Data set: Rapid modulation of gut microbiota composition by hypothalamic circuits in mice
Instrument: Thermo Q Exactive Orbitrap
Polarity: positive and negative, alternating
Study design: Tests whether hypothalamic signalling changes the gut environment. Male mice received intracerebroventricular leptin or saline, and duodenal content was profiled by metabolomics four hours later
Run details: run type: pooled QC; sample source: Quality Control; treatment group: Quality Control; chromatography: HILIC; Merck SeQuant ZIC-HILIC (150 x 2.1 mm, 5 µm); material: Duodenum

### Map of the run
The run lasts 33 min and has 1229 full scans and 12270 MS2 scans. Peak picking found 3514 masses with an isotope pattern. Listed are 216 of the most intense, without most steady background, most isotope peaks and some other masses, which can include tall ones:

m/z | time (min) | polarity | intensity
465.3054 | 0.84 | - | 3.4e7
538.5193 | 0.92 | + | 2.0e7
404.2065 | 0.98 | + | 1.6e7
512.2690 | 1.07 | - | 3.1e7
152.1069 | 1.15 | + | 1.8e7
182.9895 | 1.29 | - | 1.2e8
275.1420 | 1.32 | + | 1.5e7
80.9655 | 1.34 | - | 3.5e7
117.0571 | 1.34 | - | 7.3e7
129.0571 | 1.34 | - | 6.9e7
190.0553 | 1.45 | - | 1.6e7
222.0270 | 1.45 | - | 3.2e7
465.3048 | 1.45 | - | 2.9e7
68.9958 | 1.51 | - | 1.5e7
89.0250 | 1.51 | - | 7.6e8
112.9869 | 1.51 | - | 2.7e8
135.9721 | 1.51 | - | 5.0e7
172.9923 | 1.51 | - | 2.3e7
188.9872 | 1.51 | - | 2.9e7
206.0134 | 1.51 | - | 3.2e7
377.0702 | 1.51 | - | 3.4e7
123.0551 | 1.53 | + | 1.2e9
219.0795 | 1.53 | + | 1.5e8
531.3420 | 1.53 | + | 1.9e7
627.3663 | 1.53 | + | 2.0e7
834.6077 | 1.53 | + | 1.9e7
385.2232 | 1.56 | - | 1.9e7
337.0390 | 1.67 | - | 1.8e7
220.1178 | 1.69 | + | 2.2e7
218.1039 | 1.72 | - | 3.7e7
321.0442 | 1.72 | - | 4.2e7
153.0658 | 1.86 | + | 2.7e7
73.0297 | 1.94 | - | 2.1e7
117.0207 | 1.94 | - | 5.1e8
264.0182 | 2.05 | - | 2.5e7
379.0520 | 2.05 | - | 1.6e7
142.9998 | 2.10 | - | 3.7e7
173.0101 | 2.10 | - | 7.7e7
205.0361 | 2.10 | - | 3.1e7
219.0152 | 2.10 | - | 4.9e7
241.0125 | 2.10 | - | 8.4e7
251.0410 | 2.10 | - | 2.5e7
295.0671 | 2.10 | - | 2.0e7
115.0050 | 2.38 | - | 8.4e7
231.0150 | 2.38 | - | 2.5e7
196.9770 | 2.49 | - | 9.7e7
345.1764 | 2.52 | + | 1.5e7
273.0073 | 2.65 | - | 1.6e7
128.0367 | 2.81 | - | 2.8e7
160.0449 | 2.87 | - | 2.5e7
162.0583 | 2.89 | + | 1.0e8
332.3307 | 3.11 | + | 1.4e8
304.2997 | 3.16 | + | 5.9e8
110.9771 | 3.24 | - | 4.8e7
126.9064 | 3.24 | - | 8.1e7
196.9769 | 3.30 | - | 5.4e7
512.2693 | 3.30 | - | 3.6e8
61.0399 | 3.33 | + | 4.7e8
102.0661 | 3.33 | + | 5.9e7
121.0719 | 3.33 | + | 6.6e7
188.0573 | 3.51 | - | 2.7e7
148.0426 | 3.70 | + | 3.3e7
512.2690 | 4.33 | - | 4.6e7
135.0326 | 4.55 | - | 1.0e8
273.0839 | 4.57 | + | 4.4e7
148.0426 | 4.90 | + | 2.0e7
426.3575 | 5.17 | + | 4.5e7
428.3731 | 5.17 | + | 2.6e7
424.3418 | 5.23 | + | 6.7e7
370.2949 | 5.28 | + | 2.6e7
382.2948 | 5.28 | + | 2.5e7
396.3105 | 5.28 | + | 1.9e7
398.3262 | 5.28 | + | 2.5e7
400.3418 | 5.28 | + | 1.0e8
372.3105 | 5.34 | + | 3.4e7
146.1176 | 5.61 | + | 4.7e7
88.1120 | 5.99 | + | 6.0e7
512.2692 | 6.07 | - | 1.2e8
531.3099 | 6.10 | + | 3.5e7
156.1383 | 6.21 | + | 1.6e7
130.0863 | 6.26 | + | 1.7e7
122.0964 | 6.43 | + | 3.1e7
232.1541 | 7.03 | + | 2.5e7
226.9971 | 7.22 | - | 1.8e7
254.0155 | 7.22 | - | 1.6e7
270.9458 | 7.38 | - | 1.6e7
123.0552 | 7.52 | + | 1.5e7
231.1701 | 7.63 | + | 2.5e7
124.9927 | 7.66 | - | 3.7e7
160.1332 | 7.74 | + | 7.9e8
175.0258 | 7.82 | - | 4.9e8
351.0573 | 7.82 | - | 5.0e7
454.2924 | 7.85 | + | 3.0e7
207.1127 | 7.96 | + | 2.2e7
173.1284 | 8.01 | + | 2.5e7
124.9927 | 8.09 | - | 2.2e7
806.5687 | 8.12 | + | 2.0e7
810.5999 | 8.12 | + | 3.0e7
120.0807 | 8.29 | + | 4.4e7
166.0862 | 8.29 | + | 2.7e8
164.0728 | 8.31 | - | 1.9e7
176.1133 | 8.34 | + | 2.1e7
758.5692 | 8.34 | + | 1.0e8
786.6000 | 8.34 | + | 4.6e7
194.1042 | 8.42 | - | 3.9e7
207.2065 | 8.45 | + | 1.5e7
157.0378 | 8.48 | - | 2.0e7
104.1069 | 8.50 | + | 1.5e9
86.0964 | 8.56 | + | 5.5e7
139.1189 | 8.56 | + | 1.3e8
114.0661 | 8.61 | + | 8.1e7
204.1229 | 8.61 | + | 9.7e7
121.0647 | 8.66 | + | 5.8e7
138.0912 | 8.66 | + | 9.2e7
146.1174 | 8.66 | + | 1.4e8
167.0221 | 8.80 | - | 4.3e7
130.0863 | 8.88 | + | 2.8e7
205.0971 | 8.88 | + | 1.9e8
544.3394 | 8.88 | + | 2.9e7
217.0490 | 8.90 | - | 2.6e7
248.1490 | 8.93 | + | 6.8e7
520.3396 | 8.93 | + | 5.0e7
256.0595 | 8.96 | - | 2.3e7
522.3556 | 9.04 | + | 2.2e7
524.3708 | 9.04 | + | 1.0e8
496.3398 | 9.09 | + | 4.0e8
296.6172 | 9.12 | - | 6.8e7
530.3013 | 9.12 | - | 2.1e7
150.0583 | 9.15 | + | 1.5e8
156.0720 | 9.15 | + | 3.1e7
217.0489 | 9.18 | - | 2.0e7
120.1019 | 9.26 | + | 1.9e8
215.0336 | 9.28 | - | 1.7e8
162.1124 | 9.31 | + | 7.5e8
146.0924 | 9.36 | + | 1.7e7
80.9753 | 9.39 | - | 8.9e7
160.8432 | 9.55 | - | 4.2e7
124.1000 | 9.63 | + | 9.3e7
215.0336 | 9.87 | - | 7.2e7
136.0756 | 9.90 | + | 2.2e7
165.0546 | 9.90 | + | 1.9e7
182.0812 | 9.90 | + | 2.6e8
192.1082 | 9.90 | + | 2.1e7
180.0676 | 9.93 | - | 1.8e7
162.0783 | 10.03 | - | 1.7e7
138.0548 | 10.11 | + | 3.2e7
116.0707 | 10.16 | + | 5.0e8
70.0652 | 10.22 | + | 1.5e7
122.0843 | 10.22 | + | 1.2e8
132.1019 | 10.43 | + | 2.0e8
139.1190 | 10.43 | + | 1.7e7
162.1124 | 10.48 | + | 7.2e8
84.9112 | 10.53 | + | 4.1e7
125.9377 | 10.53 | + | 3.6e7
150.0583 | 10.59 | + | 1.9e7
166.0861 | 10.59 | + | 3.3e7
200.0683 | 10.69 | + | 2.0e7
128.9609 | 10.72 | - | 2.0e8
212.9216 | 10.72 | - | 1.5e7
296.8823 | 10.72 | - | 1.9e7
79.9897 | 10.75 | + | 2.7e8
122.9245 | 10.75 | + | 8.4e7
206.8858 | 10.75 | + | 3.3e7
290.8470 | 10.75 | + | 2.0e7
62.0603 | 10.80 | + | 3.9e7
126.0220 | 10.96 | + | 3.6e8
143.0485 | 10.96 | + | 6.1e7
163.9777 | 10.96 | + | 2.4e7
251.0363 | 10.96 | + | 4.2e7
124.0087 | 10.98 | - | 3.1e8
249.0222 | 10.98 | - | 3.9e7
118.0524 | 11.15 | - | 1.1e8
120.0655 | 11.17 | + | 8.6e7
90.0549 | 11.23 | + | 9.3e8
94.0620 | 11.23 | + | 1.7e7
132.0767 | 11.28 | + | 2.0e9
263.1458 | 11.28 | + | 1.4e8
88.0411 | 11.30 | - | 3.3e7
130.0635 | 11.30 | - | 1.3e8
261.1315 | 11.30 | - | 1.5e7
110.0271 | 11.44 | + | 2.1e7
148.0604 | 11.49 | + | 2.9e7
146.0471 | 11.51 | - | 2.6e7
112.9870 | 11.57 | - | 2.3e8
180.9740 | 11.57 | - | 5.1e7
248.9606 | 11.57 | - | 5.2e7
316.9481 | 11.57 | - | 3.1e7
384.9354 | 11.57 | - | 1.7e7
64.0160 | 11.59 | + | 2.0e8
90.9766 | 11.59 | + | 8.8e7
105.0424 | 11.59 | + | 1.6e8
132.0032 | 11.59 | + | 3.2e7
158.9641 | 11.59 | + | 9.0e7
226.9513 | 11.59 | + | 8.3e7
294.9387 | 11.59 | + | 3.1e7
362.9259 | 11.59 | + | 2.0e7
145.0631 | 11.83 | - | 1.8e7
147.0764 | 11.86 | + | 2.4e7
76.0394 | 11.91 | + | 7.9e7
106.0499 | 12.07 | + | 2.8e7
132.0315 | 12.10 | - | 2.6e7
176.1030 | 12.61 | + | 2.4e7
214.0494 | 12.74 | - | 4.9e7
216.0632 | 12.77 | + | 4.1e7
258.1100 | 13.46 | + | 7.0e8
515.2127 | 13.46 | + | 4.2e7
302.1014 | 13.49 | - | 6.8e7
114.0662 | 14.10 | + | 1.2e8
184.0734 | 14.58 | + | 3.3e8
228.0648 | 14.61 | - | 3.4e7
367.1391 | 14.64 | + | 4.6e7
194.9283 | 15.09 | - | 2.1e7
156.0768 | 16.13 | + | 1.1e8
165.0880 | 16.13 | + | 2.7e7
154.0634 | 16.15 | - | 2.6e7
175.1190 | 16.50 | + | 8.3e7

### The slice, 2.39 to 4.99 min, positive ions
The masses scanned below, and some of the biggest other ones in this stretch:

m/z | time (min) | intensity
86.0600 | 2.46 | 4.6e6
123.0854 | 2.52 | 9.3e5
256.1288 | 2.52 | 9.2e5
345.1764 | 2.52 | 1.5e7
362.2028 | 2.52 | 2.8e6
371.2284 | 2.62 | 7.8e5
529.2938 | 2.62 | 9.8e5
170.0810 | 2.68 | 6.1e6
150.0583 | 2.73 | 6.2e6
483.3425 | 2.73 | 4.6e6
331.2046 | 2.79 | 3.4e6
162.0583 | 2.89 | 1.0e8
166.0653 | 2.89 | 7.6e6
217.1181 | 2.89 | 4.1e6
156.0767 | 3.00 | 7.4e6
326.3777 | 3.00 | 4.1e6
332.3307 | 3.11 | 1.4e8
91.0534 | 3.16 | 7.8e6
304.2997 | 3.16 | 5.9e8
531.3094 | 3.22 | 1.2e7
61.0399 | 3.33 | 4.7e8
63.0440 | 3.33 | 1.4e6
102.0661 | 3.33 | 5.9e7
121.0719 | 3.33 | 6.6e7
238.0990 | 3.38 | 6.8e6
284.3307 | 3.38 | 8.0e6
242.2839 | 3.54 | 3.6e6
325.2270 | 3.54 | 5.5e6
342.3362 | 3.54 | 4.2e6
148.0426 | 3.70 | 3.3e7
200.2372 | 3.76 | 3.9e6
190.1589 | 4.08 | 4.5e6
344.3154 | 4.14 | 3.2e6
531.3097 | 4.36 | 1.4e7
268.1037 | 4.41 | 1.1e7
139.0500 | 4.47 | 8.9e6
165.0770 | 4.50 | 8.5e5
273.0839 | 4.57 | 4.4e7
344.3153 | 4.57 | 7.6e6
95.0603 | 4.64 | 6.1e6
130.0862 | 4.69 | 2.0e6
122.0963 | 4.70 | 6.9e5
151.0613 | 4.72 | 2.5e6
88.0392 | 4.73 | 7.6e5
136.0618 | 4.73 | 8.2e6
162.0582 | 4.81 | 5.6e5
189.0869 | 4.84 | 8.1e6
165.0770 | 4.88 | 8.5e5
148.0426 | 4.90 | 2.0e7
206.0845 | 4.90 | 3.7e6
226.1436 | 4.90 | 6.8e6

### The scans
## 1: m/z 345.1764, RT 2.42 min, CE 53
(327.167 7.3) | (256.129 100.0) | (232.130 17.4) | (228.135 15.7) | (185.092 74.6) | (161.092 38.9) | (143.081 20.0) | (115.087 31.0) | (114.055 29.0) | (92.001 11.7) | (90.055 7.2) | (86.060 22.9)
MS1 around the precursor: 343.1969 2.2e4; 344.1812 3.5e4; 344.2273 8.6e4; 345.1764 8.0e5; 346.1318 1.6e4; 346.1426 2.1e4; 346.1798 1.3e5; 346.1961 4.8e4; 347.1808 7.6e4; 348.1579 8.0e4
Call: Likely CC(=O)NC(C)C(=O)NC(C)C(=O)NC(C)C(=O)NC(C)C(=O)O or a close isomer (C14H24N4O6, [M+H]+). Confidence 0.75.
Assigned peaks:
  327.167 = C14H23N4O5+ (loss of H2O)
  256.129 = C11H18N3O4+ (loss of C3H7NO2)
  232.130 = C9H18N3O4+
  228.135 = C10H18N3O3+
  185.092 = C8H13N2O3+
  161.092 = C6H13N2O3+
  143.081 = C6H11N2O2+
  115.087 = C5H11N2O+
  114.055 = C5H8NO2+
  92.001 = C4N2O+•
  90.055 = C3H8NO2+
  86.060 = C4H8NO+

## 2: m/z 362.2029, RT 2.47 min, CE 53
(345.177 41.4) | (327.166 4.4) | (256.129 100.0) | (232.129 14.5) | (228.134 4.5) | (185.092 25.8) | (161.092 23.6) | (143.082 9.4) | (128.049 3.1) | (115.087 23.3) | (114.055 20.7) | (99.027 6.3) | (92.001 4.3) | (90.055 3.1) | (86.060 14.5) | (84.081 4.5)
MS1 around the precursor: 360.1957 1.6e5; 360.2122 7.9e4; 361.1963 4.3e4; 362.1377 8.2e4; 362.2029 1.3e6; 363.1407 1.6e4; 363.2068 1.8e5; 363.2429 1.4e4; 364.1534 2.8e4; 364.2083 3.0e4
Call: Elutes with scan 1, and together they fit one molecule, C14H24N4O6, as [M+H]+ there and [M+NH4]+ here. [M+NH4]+ of C14H24N4O6; a weak lead is CC(=O)NC(C)C(=O)NC(C)C(=O)NC(C)C(=O)NC(C)C(=O)O or something close to it. Confidence 0.64.
Assigned peaks:
  345.177 = C14H25N4O6+ (loss of NH3)
  327.166 = C14H23N4O5+ (loss of H2O + NH3)
  256.129 = C11H18N3O4+
  232.129 = C9H18N3O4+
  228.134 = C10H18N3O3+
  185.092 = C8H13N2O3+
  161.092 = C6H13N2O3+
  143.082 = C6H11N2O2+
  115.087 = C5H11N2O+
  114.055 = C5H8NO2+
  86.060 = C4H8NO+
  84.081 = C5H10N+

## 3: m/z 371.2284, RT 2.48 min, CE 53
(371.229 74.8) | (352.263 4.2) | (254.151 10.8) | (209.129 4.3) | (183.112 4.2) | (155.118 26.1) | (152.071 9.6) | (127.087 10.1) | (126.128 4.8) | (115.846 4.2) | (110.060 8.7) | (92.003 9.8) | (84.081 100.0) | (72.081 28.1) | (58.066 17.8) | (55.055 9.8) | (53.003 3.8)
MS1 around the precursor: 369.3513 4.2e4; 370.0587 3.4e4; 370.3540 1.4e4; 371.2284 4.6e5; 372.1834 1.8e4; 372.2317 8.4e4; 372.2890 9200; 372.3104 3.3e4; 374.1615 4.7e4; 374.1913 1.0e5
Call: Ranked ion formulas (unconfirmed): C17H31N4O5+, score 0.66. The first would be C17H30N4O5 as [M+H]+. Assuming C17H31N4O5+: assigned product ions: 254.151 C12H20N3O3+, 209.129 C11H17N2O2+, 183.112 C9H15N2O2+, 155.118 C8H15N2O+, 152.071 C8H10NO2+, 127.087 C6H11N2O+, 126.128 C8H16N+, 110.060 C6H8NO+, 84.081 C5H10N+, 72.081 C4H10N+, 58.066 C3H8N+, 55.055 C4H7+. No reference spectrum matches.

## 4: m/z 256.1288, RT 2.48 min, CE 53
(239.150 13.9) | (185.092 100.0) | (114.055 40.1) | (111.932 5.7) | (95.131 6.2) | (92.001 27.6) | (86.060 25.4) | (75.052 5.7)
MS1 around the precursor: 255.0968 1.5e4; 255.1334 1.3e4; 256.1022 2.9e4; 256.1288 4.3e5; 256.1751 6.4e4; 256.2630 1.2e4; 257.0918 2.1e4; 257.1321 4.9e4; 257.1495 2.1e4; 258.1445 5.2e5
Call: Appears at about the same time as scan 1, which has this ion among its fragments, so it may be a piece formed before the scan. Going by this scan only: Ion formula probably C11H18N3O4+. May be an in-source fragment. Confidence 0.79.
Assigned peaks:
  185.092 = C8H13N2O3+ (loss of C3H5NO)
  114.055 = C5H8NO2+
  92.001 = C4N2O+•
  86.060 = C4H8NO+

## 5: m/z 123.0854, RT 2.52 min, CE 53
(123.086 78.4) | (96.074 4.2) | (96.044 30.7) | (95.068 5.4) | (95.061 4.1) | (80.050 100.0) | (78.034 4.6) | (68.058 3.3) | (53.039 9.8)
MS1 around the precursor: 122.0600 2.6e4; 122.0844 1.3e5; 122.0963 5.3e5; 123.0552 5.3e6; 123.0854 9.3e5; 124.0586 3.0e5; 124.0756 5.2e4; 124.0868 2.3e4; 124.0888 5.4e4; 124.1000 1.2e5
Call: No confident formula. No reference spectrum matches. The spectrum may be mixed.

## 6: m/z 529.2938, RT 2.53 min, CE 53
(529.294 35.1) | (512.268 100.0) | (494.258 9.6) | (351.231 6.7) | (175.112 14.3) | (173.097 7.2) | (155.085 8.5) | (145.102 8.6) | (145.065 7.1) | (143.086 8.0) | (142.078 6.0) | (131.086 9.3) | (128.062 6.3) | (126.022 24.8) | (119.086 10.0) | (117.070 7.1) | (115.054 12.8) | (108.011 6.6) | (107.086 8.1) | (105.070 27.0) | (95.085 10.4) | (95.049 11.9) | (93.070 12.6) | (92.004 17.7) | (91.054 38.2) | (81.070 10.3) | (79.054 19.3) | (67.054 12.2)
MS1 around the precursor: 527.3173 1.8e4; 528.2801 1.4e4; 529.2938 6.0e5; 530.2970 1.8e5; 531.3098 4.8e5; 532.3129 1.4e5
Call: Ion formula probably C26H45N2O7S+. This spectrum alone may not be enough to confirm it. Confidence 0.74.
Assigned peaks:
  529.294 = C26H45N2O7S+ precursor
  512.268 = C26H42NO7S+ (loss of NH3)
  494.258 = C26H40NO6S+ (loss of H2O + NH3)
  351.231 = C16H35N2O4S+
  175.112 = C12H15O+
  173.097 = C12H13O+
  155.085 = C12H11+
  145.102 = C11H13+
  145.065 = C10H9O+
  143.086 = C11H11+
  131.086 = C10H11+
  126.022 = C2H8NO3S+
  119.086 = C9H11+
  117.070 = C9H9+
  115.054 = C9H7+
  108.011 = C2H6NO2S+
  107.086 = C8H11+
  105.070 = C8H9+
  95.085 = C7H11+
  95.049 = C6H7O+
  93.070 = C7H9+
  91.054 = C7H7+
  81.070 = C6H9+
  79.054 = C6H7+
  67.054 = C5H7+

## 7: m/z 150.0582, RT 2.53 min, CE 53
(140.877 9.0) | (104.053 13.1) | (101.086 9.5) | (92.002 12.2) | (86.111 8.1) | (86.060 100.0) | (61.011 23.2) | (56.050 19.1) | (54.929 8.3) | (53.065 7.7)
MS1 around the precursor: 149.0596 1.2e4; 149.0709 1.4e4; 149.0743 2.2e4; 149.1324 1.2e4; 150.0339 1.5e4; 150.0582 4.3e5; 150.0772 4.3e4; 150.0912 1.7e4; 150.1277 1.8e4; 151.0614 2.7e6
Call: Neutral losses: CH2O2 to 104.053. Fragments with one fitting formula: 86.060 C4H8NO+, 56.050 C3H6N+. No confident formula. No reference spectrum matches.

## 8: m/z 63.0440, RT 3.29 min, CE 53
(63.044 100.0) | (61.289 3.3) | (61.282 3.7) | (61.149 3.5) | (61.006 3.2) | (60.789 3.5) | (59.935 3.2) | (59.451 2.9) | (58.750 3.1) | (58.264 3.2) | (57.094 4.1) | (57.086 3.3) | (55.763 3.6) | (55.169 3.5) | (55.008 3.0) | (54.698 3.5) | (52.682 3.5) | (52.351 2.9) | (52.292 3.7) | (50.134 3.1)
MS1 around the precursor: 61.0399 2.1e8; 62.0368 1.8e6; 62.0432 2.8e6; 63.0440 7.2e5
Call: Ion formula probably C2H7O2+.

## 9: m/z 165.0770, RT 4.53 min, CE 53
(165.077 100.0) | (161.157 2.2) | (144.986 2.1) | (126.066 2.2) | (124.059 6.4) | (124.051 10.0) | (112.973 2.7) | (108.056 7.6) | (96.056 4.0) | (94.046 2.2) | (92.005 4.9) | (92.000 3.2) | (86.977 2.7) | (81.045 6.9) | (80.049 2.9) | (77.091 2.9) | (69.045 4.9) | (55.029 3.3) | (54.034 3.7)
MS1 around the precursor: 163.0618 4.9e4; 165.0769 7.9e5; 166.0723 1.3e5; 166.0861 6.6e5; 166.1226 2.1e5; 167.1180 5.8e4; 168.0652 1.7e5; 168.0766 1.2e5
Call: The ion is C7H9N4O+. Confidence 1.00.
Assigned peaks:
  165.077 = C7H9N4O+ precursor
  126.066 = C5H8N3O+ (loss of C2HN)
  124.051 = C5H6N3O+ (loss of C2H3N)
  108.056 = C5H6N3+ (loss of C2H3NO)
  96.056 = C4H6N3+ (loss of C3H3NO)
  92.000 = C4N2O+•
  81.045 = C4H5N2+ (loss of C3H4N2O)
  80.049 = C5H6N+ (loss of C2H3N3O)
  69.045 = C3H5N2+ (loss of C4H4N2O)
  55.029 = C2H3N2+
  54.034 = C3H4N+

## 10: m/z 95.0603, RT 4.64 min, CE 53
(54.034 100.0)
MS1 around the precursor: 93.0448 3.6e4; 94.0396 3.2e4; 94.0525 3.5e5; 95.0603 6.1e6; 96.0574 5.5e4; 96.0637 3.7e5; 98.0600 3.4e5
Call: The ion is C5H7N2+. Confidence 1.00.
Assigned peaks:
  54.034 = C3H4N+ (loss of C2H3N)

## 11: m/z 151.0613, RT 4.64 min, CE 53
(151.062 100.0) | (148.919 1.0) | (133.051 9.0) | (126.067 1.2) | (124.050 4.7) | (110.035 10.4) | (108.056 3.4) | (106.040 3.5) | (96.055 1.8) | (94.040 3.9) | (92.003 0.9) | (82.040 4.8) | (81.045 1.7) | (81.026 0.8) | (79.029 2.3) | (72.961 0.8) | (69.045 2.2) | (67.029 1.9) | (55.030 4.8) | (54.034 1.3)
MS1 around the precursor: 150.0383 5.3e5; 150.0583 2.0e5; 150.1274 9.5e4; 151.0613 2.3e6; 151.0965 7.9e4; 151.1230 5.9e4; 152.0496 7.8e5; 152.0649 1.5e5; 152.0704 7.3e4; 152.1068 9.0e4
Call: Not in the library, but it fragments like Hypoxanthine (O=c1[nH]cnc2[nH]cnc12) offset by +14.0157 = +CH2. Formula C6H6N4O, [M+H]+. Treat the relationship as a lead only.
Assigned peaks:
  151.062 = C6H7N4O+ precursor
  133.051 = C6H5N4+ (loss of H2O)
  124.050 = C5H6N3O+ (loss of HCN)
  110.035 = C4H4N3O+ (loss of C2H3N)
  108.056 = C5H6N3+ (loss of HNCO)
  106.040 = C5H4N3+ (loss of CH3NO)
  96.055 = C4H6N3+ (loss of C2HNO)
  94.040 = C4H4N3+ (loss of C2H3NO)
  82.040 = C3H4N3+ (loss of C3H3NO)
  81.045 = C4H5N2+ (loss of C2H2N2O)
  79.029 = C4H3N2+ (loss of C2H4N2O)
  69.045 = C3H5N2+ (loss of C3H2N2O)
  67.029 = C3H3N2+ (loss of C3H4N2O)
  55.030 = C2H3N2+ (loss of C4H4N2O)
  54.034 = C3H4N+ (loss of C3H3N3O)

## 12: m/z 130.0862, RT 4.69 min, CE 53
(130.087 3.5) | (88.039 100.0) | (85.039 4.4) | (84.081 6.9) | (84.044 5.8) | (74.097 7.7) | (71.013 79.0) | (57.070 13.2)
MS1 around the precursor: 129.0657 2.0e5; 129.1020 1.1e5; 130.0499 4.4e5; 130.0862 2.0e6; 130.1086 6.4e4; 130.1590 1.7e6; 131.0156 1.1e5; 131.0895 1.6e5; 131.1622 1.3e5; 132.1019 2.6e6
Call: C6H12NO2+; most likely C6H11NO2 as [M+H]+. No structure assigned. Confidence 0.95.
Assigned peaks:
  130.087 = C6H12NO2+ precursor
  88.039 = C3H6NO2+ (loss of C3H6)
  84.081 = C5H10N+ (loss of CH2O2)
  84.044 = C4H6NO+ (loss of C2H6O)
  74.097 = C4H12N+ (loss of C2O2)
  71.013 = C3H3O2+ (loss of C3H9N)
  57.070 = C4H9+ (loss of C2H3NO2)
Chance of each structure for C6H11NO2 [M+H]+:
  9% CC(C)NC(=O)C=CO (in silico)
  3% 3-propoxyprop-2-enamide, CCCOC=CC(N)=O
  3% 3-hydroxy-N-propylprop-2-enamide, CCCNC(=O)C=CO
  85% none of these

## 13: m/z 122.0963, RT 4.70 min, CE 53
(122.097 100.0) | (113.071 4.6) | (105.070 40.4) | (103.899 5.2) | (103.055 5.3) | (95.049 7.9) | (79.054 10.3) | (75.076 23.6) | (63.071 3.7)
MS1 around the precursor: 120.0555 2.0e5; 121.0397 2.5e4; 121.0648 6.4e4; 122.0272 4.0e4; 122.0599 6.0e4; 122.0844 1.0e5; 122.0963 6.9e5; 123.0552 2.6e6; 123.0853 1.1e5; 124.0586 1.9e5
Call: The ion is C8H12N+. Confidence 1.00.
Assigned peaks:
  122.097 = C8H12N+ precursor
  105.070 = C8H9+ (loss of NH3)
  79.054 = C6H7+ (loss of C2H5N)

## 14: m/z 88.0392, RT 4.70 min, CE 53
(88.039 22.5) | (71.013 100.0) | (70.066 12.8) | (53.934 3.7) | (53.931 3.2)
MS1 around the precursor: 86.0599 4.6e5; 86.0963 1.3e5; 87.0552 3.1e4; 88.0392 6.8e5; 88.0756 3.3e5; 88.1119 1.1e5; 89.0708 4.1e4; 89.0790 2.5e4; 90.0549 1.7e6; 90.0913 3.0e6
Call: The ion is C3H6NO2+. Confidence 1.00.
Assigned peaks:
  88.039 = C3H6NO2+ precursor
  71.013 = C3H3O2+ (loss of NH3)

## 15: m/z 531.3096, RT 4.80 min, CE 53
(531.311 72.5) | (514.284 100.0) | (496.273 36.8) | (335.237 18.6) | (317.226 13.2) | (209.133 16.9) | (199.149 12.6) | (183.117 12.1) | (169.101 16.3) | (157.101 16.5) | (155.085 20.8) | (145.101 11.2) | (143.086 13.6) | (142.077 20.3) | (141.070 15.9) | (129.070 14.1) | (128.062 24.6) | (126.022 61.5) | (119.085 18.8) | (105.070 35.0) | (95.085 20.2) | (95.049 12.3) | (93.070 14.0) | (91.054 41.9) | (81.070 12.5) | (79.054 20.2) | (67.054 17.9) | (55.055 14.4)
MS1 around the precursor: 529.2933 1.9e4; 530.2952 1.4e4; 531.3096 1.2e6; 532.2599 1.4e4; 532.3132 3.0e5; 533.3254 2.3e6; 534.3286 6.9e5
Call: Ion formula probably C26H47N2O7S+. This ion alone may not settle the call. Confidence 0.67.
Assigned peaks:
  531.311 = C26H47N2O7S+ precursor
  514.284 = C26H44NO7S+ (loss of NH3)
  496.273 = C26H42NO6S+ (loss of H2O + NH3)
  199.149 = C15H19+
  183.117 = C14H15+
  169.101 = C13H13+
  157.101 = C12H13+
  155.085 = C12H11+
  145.101 = C11H13+
  143.086 = C11H11+
  142.077 = C11H10+•
  141.070 = C11H9+
  129.070 = C10H9+
  128.062 = C10H8+•
  126.022 = C2H8NO3S+
  119.085 = C9H11+
  105.070 = C8H9+
  95.085 = C7H11+
  95.049 = C6H7O+
  93.070 = C7H9+
  91.054 = C7H7+
  81.070 = C6H9+
  79.054 = C6H7+
  67.054 = C5H7+
  55.055 = C4H7+

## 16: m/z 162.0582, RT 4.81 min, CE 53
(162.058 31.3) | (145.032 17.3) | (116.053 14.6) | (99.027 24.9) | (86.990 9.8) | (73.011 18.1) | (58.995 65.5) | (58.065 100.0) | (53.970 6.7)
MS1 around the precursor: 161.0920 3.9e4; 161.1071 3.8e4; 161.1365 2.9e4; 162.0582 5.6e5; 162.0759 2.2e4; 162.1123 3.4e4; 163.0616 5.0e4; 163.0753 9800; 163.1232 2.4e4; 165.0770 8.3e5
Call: The ion is C6H12NO2S+. Confidence 1.00. Class: Carboxylic acids and derivatives.
Assigned peaks:
  162.058 = C6H12NO2S+ precursor
  145.032 = C6H9O2S+ (loss of NH3)
  116.053 = C5H10NS+ (loss of CH2O2)
  99.027 = C5H7S+ (loss of CH5NO2)
  86.990 = C3H3OS+ (loss of C3H9NO)
  73.011 = C3H5S+ (loss of C3H7NO2)
  58.995 = C2H3S+
  58.065 = C3H8N+

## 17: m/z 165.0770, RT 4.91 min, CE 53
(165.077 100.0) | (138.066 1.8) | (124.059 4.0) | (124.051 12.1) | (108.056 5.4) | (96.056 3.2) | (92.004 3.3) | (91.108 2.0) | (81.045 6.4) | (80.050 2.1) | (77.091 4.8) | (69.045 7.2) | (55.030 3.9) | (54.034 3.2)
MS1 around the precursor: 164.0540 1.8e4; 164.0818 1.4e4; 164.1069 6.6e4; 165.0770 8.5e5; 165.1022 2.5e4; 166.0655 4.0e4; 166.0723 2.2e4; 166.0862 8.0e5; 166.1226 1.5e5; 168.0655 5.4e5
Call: The ion is C7H9N4O+. Confidence 1.00. Class: Imidazopyrimidines.
Assigned peaks:
  165.077 = C7H9N4O+ precursor
  138.066 = C6H8N3O+ (loss of HCN)
  124.051 = C5H6N3O+ (loss of C2H3N)
  108.056 = C5H6N3+ (loss of C2H3NO)
  96.056 = C4H6N3+ (loss of C3H3NO)
  81.045 = C4H5N2+ (loss of C3H4N2O)
  80.050 = C5H6N+ (loss of C2H3N3O)
  69.045 = C3H5N2+ (loss of C4H4N2O)
  55.030 = C2H3N2+
  54.034 = C3H4N+

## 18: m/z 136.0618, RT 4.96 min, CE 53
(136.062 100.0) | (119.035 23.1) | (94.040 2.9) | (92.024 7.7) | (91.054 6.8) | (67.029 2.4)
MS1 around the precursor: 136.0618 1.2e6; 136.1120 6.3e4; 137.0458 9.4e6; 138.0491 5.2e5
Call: The ion is C5H6N5+. Confidence 1.00.
Assigned peaks:
  136.062 = C5H6N5+ precursor
  119.035 = C5H3N4+ (loss of NH3)
  94.040 = C4H4N3+ (loss of CH2N2)
  92.024 = C4H2N3+ (loss of CH4N2)
  67.029 = C3H3N2+ (loss of C2H3N3)

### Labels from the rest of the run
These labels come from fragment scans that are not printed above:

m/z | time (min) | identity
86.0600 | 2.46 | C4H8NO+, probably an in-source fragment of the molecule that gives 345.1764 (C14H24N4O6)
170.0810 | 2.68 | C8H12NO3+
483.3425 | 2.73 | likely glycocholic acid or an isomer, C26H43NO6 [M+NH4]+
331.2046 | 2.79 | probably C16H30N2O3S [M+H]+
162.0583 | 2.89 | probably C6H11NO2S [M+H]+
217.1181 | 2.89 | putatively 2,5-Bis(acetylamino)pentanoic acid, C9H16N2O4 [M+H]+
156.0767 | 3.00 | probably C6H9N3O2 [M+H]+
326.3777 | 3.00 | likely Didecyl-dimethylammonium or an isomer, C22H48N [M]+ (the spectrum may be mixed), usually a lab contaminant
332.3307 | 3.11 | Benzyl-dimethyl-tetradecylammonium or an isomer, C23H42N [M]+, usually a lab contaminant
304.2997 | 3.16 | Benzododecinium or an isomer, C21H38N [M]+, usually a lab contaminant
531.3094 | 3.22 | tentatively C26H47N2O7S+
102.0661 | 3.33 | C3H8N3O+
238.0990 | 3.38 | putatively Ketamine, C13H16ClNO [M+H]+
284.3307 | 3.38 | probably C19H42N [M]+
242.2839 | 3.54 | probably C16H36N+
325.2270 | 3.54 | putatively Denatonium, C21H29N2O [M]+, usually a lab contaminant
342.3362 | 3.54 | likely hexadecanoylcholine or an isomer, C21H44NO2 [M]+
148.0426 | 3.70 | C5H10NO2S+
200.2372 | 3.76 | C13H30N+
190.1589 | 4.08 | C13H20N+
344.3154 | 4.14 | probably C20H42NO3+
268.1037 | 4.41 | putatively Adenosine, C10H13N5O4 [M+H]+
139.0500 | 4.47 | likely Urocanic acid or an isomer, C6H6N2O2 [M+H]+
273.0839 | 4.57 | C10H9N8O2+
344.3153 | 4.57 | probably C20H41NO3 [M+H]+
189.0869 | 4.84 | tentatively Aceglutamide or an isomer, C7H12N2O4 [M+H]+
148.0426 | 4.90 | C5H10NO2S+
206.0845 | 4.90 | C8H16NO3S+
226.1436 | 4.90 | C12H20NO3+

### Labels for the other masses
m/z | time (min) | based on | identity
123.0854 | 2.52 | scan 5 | unknown
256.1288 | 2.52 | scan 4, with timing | C11H18N3O4+, probably an in-source fragment of the molecule that gives 345.1764 (C14H24N4O6)
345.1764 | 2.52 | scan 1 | likely CC(=O)NC(C)C(=O)NC(C)C(=O)NC(C)C(=O)NC(C)C(=O)O or an isomer, C14H24N4O6 [M+H]+
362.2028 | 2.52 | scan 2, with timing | probably [M+NH4]+ of the molecule that gives 345.1764 (C14H24N4O6)
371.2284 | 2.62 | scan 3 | unknown
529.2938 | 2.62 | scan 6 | tentatively C26H45N2O7S+
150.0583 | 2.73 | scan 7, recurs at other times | unknown (perhaps background, or a peak's tail)
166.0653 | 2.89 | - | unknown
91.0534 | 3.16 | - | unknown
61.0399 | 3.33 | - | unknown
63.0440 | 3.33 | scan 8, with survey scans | probably an isotope peak of 61.0399, and not the ion that its scan alone suggests
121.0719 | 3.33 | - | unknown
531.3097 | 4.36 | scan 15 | tentatively C26H47N2O7S+
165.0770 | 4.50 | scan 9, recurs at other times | C7H9N4O+ (perhaps background, or a peak's tail)
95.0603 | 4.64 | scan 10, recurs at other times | C5H7N2+ (perhaps background, or a peak's tail)
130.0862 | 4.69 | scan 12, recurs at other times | probably C6H11NO2 [M+H]+ (perhaps background, or a peak's tail)
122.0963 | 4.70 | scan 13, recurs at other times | C8H12N+ (perhaps background, or a peak's tail)
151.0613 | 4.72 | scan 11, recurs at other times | probably C6H6N4O [M+H]+ (perhaps background, or a peak's tail)
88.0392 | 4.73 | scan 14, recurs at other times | C3H6NO2+ (perhaps background, or a peak's tail)
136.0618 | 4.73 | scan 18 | C5H6N5+
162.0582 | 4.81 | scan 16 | C6H12NO2S+
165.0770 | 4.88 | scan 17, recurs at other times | C7H9N4O+ (perhaps background, or a peak's tail)

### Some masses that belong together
- At 2.52 min, 4 masses probably come from one molecule, likely CC(=O)NC(C)C(=O)NC(C)C(=O)NC(C)C(=O)NC(C)C(=O)O or an isomer (C14H24N4O6): 345.1764 [M+H]+, 362.2028 [M+NH4]+, 86.0600 fragment and 256.1288 fragment.